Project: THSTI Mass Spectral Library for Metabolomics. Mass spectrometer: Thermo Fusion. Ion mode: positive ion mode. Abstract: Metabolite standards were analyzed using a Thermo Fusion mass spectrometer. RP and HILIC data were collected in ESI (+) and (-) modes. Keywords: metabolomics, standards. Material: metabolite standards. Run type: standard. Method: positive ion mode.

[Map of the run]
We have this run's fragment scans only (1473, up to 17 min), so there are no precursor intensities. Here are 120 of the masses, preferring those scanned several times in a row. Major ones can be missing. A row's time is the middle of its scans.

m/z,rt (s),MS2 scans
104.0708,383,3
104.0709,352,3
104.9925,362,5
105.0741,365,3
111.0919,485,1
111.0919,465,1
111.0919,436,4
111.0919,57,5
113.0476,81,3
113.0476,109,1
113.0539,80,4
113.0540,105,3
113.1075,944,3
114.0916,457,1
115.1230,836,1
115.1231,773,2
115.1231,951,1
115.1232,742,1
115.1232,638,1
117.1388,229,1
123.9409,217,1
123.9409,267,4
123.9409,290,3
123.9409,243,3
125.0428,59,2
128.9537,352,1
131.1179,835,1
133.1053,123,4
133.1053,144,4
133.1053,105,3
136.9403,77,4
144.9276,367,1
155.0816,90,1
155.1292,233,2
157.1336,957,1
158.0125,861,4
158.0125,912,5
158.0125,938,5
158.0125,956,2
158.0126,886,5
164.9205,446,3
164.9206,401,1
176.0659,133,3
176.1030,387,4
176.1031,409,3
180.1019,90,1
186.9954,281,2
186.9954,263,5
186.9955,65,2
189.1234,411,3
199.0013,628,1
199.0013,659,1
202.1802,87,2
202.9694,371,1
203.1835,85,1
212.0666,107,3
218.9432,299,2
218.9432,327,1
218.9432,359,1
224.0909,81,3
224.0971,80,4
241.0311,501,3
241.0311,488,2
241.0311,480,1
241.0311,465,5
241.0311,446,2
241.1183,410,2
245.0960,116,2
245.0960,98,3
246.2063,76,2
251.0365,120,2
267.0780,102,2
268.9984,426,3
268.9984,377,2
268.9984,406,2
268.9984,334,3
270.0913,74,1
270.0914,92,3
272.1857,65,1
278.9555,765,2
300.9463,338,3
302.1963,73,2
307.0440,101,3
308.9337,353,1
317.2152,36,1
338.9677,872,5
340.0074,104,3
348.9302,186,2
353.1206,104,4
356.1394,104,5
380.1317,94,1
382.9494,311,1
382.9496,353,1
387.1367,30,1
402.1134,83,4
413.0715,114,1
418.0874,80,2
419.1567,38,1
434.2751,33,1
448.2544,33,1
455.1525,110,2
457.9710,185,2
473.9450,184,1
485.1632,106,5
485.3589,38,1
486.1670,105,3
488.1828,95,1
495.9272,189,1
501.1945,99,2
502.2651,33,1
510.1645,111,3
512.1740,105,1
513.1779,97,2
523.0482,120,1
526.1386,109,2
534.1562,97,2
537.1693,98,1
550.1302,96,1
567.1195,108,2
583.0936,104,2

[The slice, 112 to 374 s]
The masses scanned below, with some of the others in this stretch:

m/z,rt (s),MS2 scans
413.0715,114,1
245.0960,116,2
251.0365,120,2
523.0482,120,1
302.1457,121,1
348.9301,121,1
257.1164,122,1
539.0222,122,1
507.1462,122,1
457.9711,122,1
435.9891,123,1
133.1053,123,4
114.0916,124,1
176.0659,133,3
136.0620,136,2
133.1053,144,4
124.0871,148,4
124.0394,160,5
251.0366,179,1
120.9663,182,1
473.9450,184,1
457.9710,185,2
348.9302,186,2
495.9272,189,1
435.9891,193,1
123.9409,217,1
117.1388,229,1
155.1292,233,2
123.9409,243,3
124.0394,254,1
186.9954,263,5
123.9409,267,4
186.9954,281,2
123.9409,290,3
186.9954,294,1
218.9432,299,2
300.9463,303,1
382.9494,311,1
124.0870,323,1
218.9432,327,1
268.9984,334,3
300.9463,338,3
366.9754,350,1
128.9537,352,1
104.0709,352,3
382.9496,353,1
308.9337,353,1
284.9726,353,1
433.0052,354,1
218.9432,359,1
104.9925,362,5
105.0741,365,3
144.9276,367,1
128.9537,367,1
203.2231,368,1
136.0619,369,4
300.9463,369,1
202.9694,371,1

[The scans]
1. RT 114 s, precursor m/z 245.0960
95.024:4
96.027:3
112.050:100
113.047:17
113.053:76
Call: Precursor loses C5H8O4 to 113.053. No confident formula. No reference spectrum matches.

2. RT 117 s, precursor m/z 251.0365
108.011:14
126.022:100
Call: Ion formula C4H15N2O6S2+; adduct and structure open.

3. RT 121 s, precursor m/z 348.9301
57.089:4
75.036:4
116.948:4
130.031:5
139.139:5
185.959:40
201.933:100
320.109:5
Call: Likely inorganic or metal-containing ion.

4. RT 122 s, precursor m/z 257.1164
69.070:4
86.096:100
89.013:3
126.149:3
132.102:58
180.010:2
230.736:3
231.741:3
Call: Fragments with one fitting formula: 132.102 C6H14NO2+, 86.096 C5H12N+. Ranked ion formulas (unconfirmed): C8H21N2O5S+ 0.70. The first would be C8H20N2O5S as [M+H]+. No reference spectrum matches.

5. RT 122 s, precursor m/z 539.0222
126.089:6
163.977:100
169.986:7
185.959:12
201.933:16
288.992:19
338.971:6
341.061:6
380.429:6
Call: Likely inorganic or metal-containing ion.

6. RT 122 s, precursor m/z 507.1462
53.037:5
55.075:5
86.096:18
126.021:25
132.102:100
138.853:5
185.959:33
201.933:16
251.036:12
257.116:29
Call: Fragments with one fitting formula: 132.102 C6H14NO2+, 86.096 C5H12N+. No confident formula. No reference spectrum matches.

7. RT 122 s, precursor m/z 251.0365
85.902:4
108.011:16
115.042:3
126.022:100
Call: Ion formula probably C4H15N2O6S2+. This scan alone may not settle the call.

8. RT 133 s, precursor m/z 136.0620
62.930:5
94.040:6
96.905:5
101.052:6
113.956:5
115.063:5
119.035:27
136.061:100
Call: Ion formula C5H6N5+; adduct and structure open. Likely class: Imidazopyrimidines.

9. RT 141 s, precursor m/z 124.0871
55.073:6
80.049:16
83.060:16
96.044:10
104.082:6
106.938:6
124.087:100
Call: Ion formula C6H10N3+; adduct and structure open.

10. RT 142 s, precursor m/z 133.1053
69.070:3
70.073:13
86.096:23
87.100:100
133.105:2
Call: Precursor loses CH2O2 to 87.100. No confident formula. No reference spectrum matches.

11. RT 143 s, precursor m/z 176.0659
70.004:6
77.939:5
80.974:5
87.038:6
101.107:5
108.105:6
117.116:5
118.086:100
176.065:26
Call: No confident formula. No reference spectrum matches.

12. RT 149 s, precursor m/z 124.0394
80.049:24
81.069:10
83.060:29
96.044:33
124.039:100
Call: C6H6NO2+; most likely C6H5NO2 as [M+H]+. No structure assigned. Likely class: Pyridines and derivatives.
Chance of each structure for C6H5NO2 [M+H]+: nicotinic acid, O=C(O)c1cccnc1 0.49; Isonicotinic acid, O=C(O)c1ccncc1 0.20; none of these 0.31

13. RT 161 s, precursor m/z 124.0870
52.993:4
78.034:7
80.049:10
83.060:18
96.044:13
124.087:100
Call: Ion formula C6H10N3+; adduct and structure open.

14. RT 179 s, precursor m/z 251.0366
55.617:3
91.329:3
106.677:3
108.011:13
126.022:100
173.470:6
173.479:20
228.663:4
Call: Ion formula C4H15N2O6S2+; adduct and structure open.

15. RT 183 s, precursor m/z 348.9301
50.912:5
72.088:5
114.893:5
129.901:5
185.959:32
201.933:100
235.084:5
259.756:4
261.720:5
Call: Likely inorganic or metal-containing ion.

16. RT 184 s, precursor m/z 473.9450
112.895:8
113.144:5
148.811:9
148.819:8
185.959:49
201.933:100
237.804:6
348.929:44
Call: Likely inorganic or metal-containing ion.

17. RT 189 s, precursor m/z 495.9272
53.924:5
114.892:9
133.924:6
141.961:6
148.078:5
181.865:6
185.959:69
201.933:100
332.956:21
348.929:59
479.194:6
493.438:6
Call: Likely inorganic or metal-containing ion.

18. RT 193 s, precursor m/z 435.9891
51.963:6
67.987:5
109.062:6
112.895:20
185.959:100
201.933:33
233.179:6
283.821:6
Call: Ranked ion formulas (unconfirmed): C18H11ClNO8S+ 0.15. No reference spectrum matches.

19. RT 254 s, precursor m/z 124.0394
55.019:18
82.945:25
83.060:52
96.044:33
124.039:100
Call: Precursor loses CO to 96.044. C6H6NO2+; most likely C6H5NO2 as [M+H]+. No structure assigned.

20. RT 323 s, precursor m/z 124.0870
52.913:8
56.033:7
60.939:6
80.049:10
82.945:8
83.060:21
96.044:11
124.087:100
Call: Ion formula probably C6H10N3+.

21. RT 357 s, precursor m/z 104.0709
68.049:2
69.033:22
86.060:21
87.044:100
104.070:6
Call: Precursor loses NH3 to 87.044, H2O to 86.060, H2O + NH3 to 69.033. [M+H]+ of C4H9NO2, probably gamma-Aminobutyric acid, NCCCC(=O)O.
Chance of each structure for C4H9NO2 [M+H]+: gamma-Aminobutyric acid, NCCCC(=O)O 0.75; none of these 0.25

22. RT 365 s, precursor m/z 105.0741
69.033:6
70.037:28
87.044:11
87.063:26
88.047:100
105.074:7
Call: Precursor loses NH3 to 88.047, H2O to 87.063, H2O + NH3 to 70.037. Ion formula probably C4H10NO2+. What was isolated is the M+1 isotope of that ion.

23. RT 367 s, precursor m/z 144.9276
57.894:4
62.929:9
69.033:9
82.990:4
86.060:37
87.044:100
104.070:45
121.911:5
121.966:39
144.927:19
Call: No confident formula. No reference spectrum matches.

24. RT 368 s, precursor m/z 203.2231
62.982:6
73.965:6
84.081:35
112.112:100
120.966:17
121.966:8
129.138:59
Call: Ion formula probably C10H27N4+. This spectrum alone may not be enough to confirm it. Much of the strong signal is not assigned to this ion.

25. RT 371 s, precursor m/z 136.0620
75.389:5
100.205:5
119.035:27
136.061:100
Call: Precursor loses NH3 to 119.035. Ion formula C5H6N5+; adduct and structure open. This scan alone may not settle the call.

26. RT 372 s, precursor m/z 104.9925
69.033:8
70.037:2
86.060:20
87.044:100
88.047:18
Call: No confident formula. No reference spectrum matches.

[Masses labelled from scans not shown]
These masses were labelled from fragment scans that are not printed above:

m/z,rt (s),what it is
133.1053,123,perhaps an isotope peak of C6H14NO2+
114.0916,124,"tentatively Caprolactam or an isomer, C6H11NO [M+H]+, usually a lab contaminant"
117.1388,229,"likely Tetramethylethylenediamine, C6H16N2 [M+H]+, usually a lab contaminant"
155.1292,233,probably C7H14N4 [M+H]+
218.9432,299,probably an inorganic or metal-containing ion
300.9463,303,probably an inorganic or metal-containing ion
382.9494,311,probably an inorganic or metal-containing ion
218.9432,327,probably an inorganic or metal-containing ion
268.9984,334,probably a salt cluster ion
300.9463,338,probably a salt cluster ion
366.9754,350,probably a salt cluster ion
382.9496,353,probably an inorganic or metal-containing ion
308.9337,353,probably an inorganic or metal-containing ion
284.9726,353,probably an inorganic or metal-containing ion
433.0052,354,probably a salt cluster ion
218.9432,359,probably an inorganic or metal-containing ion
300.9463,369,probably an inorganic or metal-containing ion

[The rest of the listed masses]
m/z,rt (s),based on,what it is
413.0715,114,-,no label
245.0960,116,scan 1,no label
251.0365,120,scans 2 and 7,C4H15N2O6S2+
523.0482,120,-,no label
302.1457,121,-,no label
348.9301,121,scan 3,probably an inorganic or metal-containing ion
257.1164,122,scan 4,no label
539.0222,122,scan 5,probably an inorganic or metal-containing ion
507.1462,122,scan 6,no label
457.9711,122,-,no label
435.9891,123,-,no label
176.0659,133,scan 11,no label
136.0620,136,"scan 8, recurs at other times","C5H6N5+ (perhaps background, or a peak's tail)"
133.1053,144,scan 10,no label
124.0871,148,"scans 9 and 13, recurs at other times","C6H10N3+ (perhaps background, or a peak's tail)"
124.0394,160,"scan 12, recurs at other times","probably C6H5NO2 [M+H]+ (perhaps background, or a peak's tail)"
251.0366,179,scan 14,C4H15N2O6S2+
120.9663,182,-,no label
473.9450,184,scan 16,probably an inorganic or metal-containing ion
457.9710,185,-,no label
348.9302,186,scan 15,probably an inorganic or metal-containing ion
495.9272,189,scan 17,probably an inorganic or metal-containing ion
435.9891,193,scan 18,no label
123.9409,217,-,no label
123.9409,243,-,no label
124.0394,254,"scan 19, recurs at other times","probably C6H5NO2 [M+H]+ (perhaps background, or a peak's tail)"
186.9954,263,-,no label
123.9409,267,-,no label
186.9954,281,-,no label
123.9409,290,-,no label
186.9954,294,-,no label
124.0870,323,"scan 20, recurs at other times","tentatively C6H10N3+ (perhaps background, or a peak's tail)"
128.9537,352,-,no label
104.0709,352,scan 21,"likely gamma-Aminobutyric acid, C4H9NO2 [M+H]+"
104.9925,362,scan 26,no label
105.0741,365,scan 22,perhaps an isotope peak of C4H10NO2+
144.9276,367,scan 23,no label
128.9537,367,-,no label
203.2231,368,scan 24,tentatively C10H27N4+ (the spectrum may be mixed)
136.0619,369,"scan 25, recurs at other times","probably C5H6N5+ (perhaps background, or a peak's tail)"
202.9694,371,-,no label